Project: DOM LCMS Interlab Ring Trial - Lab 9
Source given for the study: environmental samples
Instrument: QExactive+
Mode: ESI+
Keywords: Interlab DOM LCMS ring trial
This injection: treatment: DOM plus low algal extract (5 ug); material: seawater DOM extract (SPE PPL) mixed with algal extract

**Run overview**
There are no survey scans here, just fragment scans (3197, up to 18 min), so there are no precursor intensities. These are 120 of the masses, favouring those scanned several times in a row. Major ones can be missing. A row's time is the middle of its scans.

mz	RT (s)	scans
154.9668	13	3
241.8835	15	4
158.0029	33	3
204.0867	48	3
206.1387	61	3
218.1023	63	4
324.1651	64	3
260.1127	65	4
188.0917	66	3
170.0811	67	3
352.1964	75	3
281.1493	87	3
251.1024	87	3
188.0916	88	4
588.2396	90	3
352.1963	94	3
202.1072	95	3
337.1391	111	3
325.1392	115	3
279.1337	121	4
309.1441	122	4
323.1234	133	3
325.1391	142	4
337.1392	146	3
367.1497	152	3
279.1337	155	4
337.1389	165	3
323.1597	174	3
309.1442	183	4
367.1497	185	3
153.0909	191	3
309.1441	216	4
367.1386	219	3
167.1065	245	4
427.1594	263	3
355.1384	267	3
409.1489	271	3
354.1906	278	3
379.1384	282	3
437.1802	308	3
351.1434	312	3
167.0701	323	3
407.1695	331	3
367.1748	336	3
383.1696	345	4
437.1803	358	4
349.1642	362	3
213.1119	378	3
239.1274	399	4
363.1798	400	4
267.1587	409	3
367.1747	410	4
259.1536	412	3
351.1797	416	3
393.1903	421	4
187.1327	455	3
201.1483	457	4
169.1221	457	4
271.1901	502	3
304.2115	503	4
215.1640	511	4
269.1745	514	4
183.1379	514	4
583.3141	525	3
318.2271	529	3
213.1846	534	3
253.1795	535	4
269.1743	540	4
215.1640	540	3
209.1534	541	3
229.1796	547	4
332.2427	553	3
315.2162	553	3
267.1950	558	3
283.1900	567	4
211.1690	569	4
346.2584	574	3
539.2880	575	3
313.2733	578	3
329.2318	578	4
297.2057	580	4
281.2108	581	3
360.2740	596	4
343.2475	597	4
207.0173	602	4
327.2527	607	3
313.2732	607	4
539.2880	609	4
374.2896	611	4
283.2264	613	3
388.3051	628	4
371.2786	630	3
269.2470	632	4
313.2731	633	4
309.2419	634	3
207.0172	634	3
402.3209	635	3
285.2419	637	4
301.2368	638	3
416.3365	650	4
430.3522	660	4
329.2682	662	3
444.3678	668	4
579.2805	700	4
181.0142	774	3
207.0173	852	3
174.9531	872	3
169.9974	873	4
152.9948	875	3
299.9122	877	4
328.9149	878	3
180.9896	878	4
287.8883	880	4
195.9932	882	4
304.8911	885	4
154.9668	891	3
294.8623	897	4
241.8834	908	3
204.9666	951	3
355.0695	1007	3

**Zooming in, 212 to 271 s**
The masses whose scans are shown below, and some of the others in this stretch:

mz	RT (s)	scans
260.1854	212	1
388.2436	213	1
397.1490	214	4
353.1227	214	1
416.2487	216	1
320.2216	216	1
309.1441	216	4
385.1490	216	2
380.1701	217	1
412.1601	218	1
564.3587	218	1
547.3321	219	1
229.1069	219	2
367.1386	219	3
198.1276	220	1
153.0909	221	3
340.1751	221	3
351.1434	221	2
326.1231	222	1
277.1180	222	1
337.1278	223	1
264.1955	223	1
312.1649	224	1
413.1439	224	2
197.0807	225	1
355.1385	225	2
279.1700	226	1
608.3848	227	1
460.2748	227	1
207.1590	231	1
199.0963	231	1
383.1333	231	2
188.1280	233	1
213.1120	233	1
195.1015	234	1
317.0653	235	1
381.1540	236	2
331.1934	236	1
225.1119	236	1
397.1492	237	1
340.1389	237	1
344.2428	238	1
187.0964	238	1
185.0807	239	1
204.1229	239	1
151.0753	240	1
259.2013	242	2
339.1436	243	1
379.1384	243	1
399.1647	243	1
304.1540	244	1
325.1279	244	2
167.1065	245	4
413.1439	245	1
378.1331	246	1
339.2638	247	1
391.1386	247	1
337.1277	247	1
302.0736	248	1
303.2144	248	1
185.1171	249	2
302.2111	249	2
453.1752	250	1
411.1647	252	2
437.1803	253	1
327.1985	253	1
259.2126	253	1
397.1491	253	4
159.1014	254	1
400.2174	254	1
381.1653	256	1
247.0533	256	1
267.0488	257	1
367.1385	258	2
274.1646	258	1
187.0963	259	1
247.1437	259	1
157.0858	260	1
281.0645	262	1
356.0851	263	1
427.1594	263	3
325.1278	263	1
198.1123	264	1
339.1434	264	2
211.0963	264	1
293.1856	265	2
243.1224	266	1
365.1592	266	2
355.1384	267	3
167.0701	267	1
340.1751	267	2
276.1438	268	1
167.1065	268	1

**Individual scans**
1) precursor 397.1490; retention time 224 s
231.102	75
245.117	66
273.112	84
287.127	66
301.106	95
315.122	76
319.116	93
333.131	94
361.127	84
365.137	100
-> C19H25O9+; most likely C19H24O9 as [M+H]+. No structure assigned.
Peak formulas, by exact mass: m/z 231.102 C14H15O3+ | m/z 245.117 C15H17O3+ | m/z 273.112 C16H17O4+ | m/z 315.122 C18H19O5+

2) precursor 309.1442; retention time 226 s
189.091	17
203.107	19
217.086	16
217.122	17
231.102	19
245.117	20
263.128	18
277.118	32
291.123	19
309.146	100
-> Best ion formula, uncertain: C15H21N2O5+.
Peak formulas, by exact mass: m/z 189.091 C12H13O2+ | m/z 203.107 C13H15O2+ | m/z 217.086 C13H13O3+ (loss of C2H8N2O2) | m/z 217.122 C14H17O2+ (loss of CH4N2O3) | m/z 231.102 C14H15O3+ (loss of CH6N2O2) | m/z 277.118 C14H17N2O4+ (loss of CH4O) | m/z 309.146 precursor

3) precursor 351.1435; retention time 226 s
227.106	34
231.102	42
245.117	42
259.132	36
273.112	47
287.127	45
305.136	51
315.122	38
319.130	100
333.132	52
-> C18H23O7+; most likely C18H22O7 as [M+H]+. No structure assigned.
Peak formulas, by exact mass: m/z 227.106 C15H15O2+ | m/z 231.102 C14H15O3+ | m/z 245.117 C15H17O3+

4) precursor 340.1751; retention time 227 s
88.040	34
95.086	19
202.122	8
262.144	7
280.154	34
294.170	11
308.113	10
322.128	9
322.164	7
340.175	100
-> C17H26NO6+; most likely C17H25NO6 as [M+H]+. No structure assigned. Class: Carboxylic acids and derivatives.
Peak formulas, by exact mass: m/z 88.040 C3H6NO2+ | m/z 95.086 C7H11+ | m/z 202.122 C13H16NO+ | m/z 262.144 C15H20NO3+ (loss of C2H6O3) | m/z 340.175 precursor

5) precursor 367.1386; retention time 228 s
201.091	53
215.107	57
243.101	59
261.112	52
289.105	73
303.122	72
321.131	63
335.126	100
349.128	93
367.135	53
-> C18H23O8+; most likely C18H22O8 as [M+H]+. No structure assigned.
Peak formulas, by exact mass: m/z 201.091 C13H13O2+ | m/z 215.107 C14H15O2+ | m/z 243.101 C15H15O3+ | m/z 261.112 C15H17O4+

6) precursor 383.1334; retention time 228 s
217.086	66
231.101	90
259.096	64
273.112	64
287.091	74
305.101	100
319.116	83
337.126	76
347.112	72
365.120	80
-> C18H23O9+; most likely C18H22O9 as [M+H]+. No structure assigned.
Peak formulas, by exact mass: m/z 217.086 C13H13O3+ | m/z 231.101 C14H15O3+ | m/z 259.096 C15H15O4+ | m/z 273.112 C16H17O4+ | m/z 347.112 C18H19O7+ (loss of 2 H2O)

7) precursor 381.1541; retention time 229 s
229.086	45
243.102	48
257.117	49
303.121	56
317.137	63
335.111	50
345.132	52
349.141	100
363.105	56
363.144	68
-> The ion is C19H25O8+. A better scan would help confirm this.

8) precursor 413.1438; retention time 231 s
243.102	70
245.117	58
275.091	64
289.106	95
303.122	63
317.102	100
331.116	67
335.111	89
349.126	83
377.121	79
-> C19H25O10+; most likely C19H24O10 as [M+H]+. No structure assigned.
Peak formulas, by exact mass: m/z 243.102 C15H15O3+ | m/z 245.117 C15H17O3+ | m/z 317.102 C17H17O6+

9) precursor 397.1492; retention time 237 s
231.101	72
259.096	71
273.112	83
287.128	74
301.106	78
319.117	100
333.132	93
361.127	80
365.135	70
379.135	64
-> C19H25O9+; most likely C19H24O9 as [M+H]+. No structure assigned.

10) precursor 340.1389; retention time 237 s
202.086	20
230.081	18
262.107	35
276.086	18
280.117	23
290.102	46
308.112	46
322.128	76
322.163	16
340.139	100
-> C16H22NO7+; most likely C16H21NO7 as [M+H]+. No structure assigned.

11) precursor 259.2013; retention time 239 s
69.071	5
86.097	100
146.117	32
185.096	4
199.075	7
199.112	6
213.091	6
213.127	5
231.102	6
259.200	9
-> Tentatively Leu-leu-ome, COC(=O)C(CC(C)C)NC(=O)C(N)CC(C)C or a related isomer (C13H26N2O3, [M+H]+). Class: Carboxylic acids and derivatives.
Peak formulas, by exact mass: m/z 69.071 C5H9+ | m/z 86.097 C5H12N+ | m/z 146.117 C7H16NO2+ | m/z 259.200 precursor

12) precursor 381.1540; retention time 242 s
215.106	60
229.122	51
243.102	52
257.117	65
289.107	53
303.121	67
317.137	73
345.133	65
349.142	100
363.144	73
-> C19H25O8+; most likely C19H24O8 as [M+H]+. No structure assigned.
Peak formulas, by exact mass: m/z 215.106 C14H15O2+ | m/z 229.122 C15H17O2+ | m/z 243.102 C15H15O3+ | m/z 257.117 C16H17O3+ | m/z 363.144 C19H23O7+ (loss of H2O)

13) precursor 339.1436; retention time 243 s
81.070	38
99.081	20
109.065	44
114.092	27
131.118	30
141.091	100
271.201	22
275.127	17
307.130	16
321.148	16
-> C17H23O7+; most likely C17H22O7 as [M+H]+. No structure assigned.
Peak formulas, by exact mass: m/z 81.070 C6H9+ | m/z 99.081 C6H11O+ | m/z 109.065 C7H9O+ | m/z 141.091 C8H13O2+

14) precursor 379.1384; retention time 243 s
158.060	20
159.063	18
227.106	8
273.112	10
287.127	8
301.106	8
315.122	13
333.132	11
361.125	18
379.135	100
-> Small ions: 158.060 C10H8NO+.

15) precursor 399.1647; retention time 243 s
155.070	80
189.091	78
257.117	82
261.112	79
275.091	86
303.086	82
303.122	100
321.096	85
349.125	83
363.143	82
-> Best ion formula, uncertain: C19H27O9+.

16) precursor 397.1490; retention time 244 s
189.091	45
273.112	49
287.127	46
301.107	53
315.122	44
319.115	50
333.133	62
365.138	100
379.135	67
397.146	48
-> C19H25O9+; most likely C19H24O9 as [M+H]+. No structure assigned.
Peak formulas, by exact mass: m/z 189.091 C12H13O2+ | m/z 273.112 C16H17O4+ | m/z 333.133 C18H21O6+ (loss of CH2O2 + H2O) | m/z 397.146 precursor

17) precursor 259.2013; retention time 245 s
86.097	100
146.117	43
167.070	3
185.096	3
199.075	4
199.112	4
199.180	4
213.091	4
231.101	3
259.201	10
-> Tentatively Leu-leu-ome, COC(=O)C(CC(C)C)NC(=O)C(N)CC(C)C or a related isomer (C13H26N2O3, [M+H]+). Class: Carboxylic acids and derivatives. A better scan would help confirm this.
Peak formulas, by exact mass: m/z 86.097 C5H12N+ | m/z 146.117 C7H16NO2+ | m/z 199.180 C11H23N2O+ (loss of C2H4O2) | m/z 259.201 precursor

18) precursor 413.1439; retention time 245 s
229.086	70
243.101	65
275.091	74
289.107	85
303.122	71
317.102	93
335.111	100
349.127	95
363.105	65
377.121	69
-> C19H25O10+; most likely C19H24O10 as [M+H]+. No structure assigned.
Peak formulas, by exact mass: m/z 229.086 C14H13O3+ | m/z 243.101 C15H15O3+ | m/z 275.091 C15H15O5+ | m/z 289.107 C16H17O5+

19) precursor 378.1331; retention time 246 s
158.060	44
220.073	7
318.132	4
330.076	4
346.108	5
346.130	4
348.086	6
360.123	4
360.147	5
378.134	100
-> C22H20NO5+; most likely C22H19NO5 as [M+H]+. No structure assigned.
Peak formulas, by exact mass: m/z 158.060 C10H8NO+ | m/z 220.073 C12H12O4+• | m/z 330.076 C20H12NO4+ | m/z 346.108 C21H16NO4+ (loss of CH4O) | m/z 360.123 C22H18NO4+ (loss of H2O) | m/z 378.134 precursor

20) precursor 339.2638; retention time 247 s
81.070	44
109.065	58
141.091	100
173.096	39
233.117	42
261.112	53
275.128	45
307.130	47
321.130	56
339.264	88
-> Small ions: 141.091 C8H13O2+, 109.065 C7H9O+, 81.070 C6H9+.

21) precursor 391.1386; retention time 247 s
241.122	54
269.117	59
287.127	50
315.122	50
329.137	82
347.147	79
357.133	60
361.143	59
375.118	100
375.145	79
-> Likely calcium adduct ion: CaC14H27N2O8+.

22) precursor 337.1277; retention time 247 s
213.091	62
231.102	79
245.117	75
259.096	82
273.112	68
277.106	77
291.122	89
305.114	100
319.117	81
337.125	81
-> The ion is C17H21O7+.
Peak formulas, by exact mass: m/z 213.091 C14H13O2+ | m/z 231.102 C14H15O3+ | m/z 245.117 C15H17O3+ (loss of C2H4O4) | m/z 259.096 C15H15O4+ (loss of C2H6O3) | m/z 337.125 precursor

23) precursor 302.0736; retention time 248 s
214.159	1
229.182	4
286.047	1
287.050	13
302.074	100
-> Best ion formula, uncertain: C16H13O6+. The selected precursor is its M+1 isotope peak.

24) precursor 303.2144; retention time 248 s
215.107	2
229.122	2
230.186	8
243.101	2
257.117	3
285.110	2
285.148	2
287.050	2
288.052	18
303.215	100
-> No annotation.

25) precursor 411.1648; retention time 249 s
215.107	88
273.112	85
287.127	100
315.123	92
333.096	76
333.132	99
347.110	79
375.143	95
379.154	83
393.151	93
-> C20H27O9+; most likely C20H26O9 as [M+H]+. No structure assigned.
Peak formulas, by exact mass: m/z 215.107 C14H15O2+ | m/z 273.112 C16H17O4+ | m/z 315.123 C18H19O5+

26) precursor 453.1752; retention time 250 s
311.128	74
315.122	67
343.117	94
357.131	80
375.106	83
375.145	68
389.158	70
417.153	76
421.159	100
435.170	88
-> Best ion formula, uncertain: C22H29O10+.

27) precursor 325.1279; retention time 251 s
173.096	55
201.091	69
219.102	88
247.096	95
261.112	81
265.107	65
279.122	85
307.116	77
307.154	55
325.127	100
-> C16H21O7+; most likely C16H20O7 as [M+H]+. No structure assigned.
Peak formulas, by exact mass: m/z 173.096 C12H13O+ | m/z 201.091 C13H13O2+ | m/z 219.102 C13H15O3+ | m/z 247.096 C14H15O4+ (loss of C2H6O3) | m/z 325.127 precursor

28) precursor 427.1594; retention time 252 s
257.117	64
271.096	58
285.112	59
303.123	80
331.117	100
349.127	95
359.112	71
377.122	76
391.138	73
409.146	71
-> C20H27O10+; most likely C20H26O10 as [M+H]+. No structure assigned.
Peak formulas, by exact mass: m/z 257.117 C16H17O3+ | m/z 285.112 C17H17O4+ | m/z 303.123 C17H19O5+

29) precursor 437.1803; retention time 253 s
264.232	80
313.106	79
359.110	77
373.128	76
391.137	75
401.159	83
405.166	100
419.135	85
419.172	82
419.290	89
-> Best ion formula, uncertain: C22H29O9+.

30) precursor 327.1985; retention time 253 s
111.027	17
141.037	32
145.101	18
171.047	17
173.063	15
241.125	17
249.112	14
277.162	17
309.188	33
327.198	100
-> The ion is C18H31O3S+.
Peak formulas, by exact mass: m/z 111.027 C6H7S+ | m/z 141.037 C7H9OS+ | m/z 145.101 C11H13+ | m/z 171.047 C8H11O2S+ | m/z 173.063 C8H13O2S+ | m/z 241.125 C13H21O2S+ (loss of C5H10O) | m/z 277.162 C17H25OS+ | m/z 327.198 precursor

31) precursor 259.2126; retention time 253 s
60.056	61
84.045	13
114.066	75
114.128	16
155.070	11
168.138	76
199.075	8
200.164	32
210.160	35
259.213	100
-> C12H27N4O2+; most likely C12H26N4O2 as [M+H]+. No structure assigned. Class: Carboxylic acids and derivatives.
Peak formulas, by exact mass: m/z 84.045 C4H6NO+ | m/z 114.066 C4H8N3O+ | m/z 114.128 C7H16N+ | m/z 168.138 C10H18NO+ (loss of C2H9N3O) | m/z 200.164 C11H22NO2+ (loss of CH5N3) | m/z 210.160 C11H20N3O+ | m/z 259.213 precursor

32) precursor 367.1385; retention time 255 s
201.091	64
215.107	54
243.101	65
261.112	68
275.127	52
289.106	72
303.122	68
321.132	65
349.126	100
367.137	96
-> C18H23O8+; most likely C18H22O8 as [M+H]+. No structure assigned.
Peak formulas, by exact mass: m/z 201.091 C13H13O2+ | m/z 215.107 C14H15O2+ | m/z 243.101 C15H15O3+ | m/z 261.112 C15H17O4+ | m/z 367.137 precursor

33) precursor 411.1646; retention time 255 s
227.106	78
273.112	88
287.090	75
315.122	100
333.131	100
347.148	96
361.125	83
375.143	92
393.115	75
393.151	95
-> C20H27O9+; most likely C20H26O9 as [M+H]+. No structure assigned.

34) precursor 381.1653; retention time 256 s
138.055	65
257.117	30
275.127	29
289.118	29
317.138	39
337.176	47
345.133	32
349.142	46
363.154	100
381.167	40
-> Best ion formula, uncertain: C18H25N2O7+.
Peak formulas, by exact mass: m/z 138.055 C7H8NO2+ | m/z 257.117 C16H17O3+ | m/z 289.118 C15H17N2O4+ (loss of C3H8O3) | m/z 337.176 C17H25N2O5+ (loss of CO2) | m/z 381.167 precursor

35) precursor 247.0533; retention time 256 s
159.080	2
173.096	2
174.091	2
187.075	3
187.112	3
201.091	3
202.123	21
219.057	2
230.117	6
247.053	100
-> Small ions: 159.080 C11H11O+.

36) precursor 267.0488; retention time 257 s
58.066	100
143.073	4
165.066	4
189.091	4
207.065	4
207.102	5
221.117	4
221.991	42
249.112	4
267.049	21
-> Tentatively 5-Bromo-DMT, CN(C)CCc1c[nH]c2ccc(Br)cc12 or a related isomer (C12H15BrN2, [M+H]+). Class: Indoles and derivatives.
Chance of each structure for C12H15BrN2 [M+H]+: 35% 5-Bromo-DMT, CN(C)CCc1c[nH]c2ccc(Br)cc12 | 5% 2-(6-bromo-1H-indol-3-yl)-N,N-dimethylethanamine, CN(C)CCc1c[nH]c2cc(Br)ccc12 | 60% not listed
Peak formulas, by exact mass: m/z 58.066 C3H8N+ | m/z 221.991 C10H9BrN+ (loss of C2H7N) | m/z 267.049 precursor

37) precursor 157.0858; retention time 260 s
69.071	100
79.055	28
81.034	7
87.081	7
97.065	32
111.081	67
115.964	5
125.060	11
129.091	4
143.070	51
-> C8H13O3+; most likely C8H12O3 as [M+H]+. No structure assigned.
Peak formulas, by exact mass: m/z 69.071 C5H9+ (loss of C3H4O3) | m/z 79.055 C6H7+ (loss of C2H6O3) | m/z 81.034 C5H5O+ (loss of C3H8O2) | m/z 87.081 C5H11O+ (loss of C3H2O2) | m/z 97.065 C6H9O+ (loss of C2H4O2) | m/z 111.081 C7H11O+ (loss of CH2O2) | m/z 125.060 C7H9O2+ (loss of CH4O) | m/z 143.070 C7H11O3+ (loss of CH2)

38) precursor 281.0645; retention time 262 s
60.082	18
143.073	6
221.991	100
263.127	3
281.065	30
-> C13H18BrN2+; most likely C13H18BrN2 as [M]+. No structure assigned.
Chance of each structure for C13H18BrN2 [M]+: 16% 2-(5-bromo-1H-indol-3-yl)ethyl-trimethylazanium, C[N+](C)(C)CCc1c[nH]c2ccc(Br)cc12 | 5% C[N+](C)(C)CCc1c[nH]c2cc(Br)ccc12 (in silico) | 79% not listed
Peak formulas, by exact mass: m/z 60.082 C3H10N+ | m/z 221.991 C10H9BrN+ (loss of C3H9N) | m/z 281.065 precursor

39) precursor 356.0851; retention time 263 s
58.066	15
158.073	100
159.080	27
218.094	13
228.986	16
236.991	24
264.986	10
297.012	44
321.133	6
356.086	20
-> Formula candidates: C15H15N3NaO6+, score 0.13. Neutral losses: C3H9N to 297.012.

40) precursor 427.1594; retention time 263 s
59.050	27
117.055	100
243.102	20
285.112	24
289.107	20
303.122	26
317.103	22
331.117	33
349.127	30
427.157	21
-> C20H27O10+; most likely C20H26O10 as [M+H]+. No structure assigned. A better scan would help confirm this.
Peak formulas, by exact mass: m/z 59.050 C3H7O+ | m/z 117.055 C5H9O3+ | m/z 243.102 C15H15O3+ | m/z 317.103 C17H17O6+ | m/z 427.157 precursor

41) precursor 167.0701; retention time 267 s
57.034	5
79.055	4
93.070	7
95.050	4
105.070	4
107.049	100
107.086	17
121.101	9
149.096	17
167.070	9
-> Tentatively methyl 4-hydroxyphenylacetate, COC(=O)Cc1ccc(O)cc1 or a related isomer (C9H10O3, [M+H]+).
Chance of each structure for C9H10O3 [M+H]+: 34% methyl 4-hydroxyphenylacetate, COC(=O)Cc1ccc(O)cc1 | 5% 3-(4-hydroxyphenyl)propionic acid, O=C(O)CCc1ccc(O)cc1 | 61% not listed
Peak formulas, by exact mass: m/z 57.034 C3H5O+ | m/z 79.055 C6H7+ (loss of C3H4O3) | m/z 93.070 C7H9+ (loss of C2H2O3) | m/z 105.070 C8H9+ (loss of CH2O3) | m/z 107.049 C7H7O+ (loss of C2H4O2) | m/z 167.070 precursor

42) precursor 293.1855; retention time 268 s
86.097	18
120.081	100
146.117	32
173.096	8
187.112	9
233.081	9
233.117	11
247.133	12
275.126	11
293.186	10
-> Tentatively COC(=O)C(CC(C)C)NC(=O)C(N)Cc1ccccc1 or a related isomer (C16H24N2O3, [M+H]+). Class: Carboxylic acids and derivatives.
Chance of each structure for C16H24N2O3 [M+H]+: 36% COC(=O)C(CC(C)C)NC(=O)C(N)Cc1ccccc1 | 64% not listed
Peak formulas, by exact mass: m/z 86.097 C5H12N+ | m/z 120.081 C8H10N+ | m/z 146.117 C7H16NO2+ | m/z 173.096 C12H13O+ | m/z 187.112 C13H15O+ | m/z 233.117 C14H17O3+ (loss of C2H8N2) | m/z 247.133 C15H19O3+ (loss of CH6N2) | m/z 293.186 precursor

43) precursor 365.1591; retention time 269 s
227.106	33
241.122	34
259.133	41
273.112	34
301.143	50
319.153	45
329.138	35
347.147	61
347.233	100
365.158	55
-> C19H25O7+; most likely C19H24O7 as [M+H]+. No structure assigned.
Peak formulas, by exact mass: m/z 227.106 C15H15O2+ | m/z 241.122 C16H17O2+ | m/z 259.133 C16H19O3+ | m/z 365.158 precursor

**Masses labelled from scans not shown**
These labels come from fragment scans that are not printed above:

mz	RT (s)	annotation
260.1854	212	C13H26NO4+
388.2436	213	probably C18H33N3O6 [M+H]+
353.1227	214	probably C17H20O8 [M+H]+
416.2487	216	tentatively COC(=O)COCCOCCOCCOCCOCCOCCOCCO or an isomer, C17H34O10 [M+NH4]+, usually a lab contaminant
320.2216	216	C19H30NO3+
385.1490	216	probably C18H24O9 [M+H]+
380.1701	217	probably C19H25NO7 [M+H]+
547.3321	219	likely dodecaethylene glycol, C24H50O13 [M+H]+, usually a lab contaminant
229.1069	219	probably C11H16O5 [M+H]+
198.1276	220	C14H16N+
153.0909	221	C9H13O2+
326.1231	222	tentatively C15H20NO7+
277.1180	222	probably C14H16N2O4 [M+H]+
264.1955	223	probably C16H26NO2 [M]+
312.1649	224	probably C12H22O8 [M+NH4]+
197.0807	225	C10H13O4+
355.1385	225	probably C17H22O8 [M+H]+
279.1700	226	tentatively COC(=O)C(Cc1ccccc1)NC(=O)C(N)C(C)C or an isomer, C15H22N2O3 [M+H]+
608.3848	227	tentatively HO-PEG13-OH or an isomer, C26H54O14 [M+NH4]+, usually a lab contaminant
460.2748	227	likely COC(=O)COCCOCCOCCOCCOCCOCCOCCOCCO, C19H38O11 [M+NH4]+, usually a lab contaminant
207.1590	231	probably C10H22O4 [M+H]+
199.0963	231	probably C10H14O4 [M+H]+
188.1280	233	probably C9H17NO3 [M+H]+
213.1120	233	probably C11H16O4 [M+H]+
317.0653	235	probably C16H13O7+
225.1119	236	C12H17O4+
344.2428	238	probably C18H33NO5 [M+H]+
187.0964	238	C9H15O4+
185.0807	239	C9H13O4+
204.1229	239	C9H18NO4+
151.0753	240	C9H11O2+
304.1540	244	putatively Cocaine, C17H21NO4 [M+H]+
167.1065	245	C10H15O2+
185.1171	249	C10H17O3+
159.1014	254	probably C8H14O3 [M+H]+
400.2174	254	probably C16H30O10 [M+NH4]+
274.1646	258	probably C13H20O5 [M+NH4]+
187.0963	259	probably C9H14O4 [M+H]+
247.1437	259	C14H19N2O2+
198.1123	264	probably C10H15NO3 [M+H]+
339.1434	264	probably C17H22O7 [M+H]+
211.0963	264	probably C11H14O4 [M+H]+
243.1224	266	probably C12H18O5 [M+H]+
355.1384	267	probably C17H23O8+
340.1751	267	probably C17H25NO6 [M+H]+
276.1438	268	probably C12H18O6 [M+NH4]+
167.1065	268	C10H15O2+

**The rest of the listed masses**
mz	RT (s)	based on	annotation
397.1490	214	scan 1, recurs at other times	probably C19H24O9 [M+H]+ (perhaps background, or a peak's tail)
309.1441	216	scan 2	tentatively C15H21N2O5+
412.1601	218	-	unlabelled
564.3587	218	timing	probably [M+NH4]+ of the molecule that gives 547.3321 (likely dodecaethylene glycol), usually a lab contaminant
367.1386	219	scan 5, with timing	probably [M+H-H2O]+ of the molecule that gives 385.1490 (C18H24O9)
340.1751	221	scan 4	probably C17H25NO6 [M+H]+
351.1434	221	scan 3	probably C18H22O7 [M+H]+
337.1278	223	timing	probably [M+H-H2O]+ of the molecule that gives 355.1385 (C17H22O8)
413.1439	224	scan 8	probably C19H24O10 [M+H]+
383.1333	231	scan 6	probably C18H22O9 [M+H]+
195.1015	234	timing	probably [M+H-H2O]+ of the molecule that gives 213.1120 (C11H16O4)
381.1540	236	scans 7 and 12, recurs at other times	probably C19H24O8 [M+H]+ (perhaps background, or a peak's tail)
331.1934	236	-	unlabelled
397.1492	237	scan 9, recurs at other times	probably C19H24O9 [M+H]+ (perhaps background, or a peak's tail)
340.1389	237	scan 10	probably C16H21NO7 [M+H]+
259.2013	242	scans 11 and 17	tentatively Leu-leu-ome or an isomer, C13H26N2O3 [M+H]+
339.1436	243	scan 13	probably C17H22O7 [M+H]+
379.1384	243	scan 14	unlabelled
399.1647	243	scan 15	tentatively C19H27O9+
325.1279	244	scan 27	probably C16H20O7 [M+H]+
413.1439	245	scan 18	probably C19H24O10 [M+H]+
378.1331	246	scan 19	probably C22H19NO5 [M+H]+
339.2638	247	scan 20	unlabelled
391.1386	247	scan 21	probably a calcium adduct ion
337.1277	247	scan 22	C17H21O7+
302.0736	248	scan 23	perhaps an isotope peak of C16H13O6+
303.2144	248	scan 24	unlabelled
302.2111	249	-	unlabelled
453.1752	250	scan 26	tentatively C22H29O10+
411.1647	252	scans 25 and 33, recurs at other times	probably C20H26O9 [M+H]+ (perhaps background, or a peak's tail)
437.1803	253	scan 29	tentatively C22H29O9+
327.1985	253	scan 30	C18H31O3S+
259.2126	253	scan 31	probably C12H26N4O2 [M+H]+
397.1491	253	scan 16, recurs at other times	probably C19H24O9 [M+H]+ (perhaps background, or a peak's tail)
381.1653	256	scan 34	tentatively C18H25N2O7+
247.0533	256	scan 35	unlabelled
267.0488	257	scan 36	tentatively 5-Bromo-DMT or an isomer, C12H15BrN2 [M+H]+
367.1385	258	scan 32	probably C18H22O8 [M+H]+
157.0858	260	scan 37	probably C8H12O3 [M+H]+
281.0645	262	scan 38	probably C13H18BrN2 [M]+
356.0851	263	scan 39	unlabelled
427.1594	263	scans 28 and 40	probably C20H26O10 [M+H]+
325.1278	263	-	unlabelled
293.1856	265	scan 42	tentatively COC(=O)C(CC(C)C)NC(=O)C(N)Cc1ccccc1 or an isomer, C16H24N2O3 [M+H]+
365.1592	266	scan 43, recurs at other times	probably C19H24O7 [M+H]+ (perhaps background, or a peak's tail)
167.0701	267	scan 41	tentatively methyl 4-hydroxyphenylacetate or an isomer, C9H10O3 [M+H]+

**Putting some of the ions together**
- At 216 s, 2 masses probably come from one molecule, C18H24O9: 385.1490 [M+H]+ and 367.1386 [M+H-H2O]+.
- At 219 s, 2 masses probably come from one molecule, likely dodecaethylene glycol (C24H50O13), usually a lab contaminant: 547.3321 [M+H]+ and 564.3587 [M+NH4]+.
- At 225 s, 2 masses probably come from one molecule, C17H22O8: 355.1385 [M+H]+ and 337.1278 [M+H-H2O]+.
- At 233 s, 2 masses probably come from one molecule, C11H16O4: 213.1120 [M+H]+ and 195.1015 [M+H-H2O]+.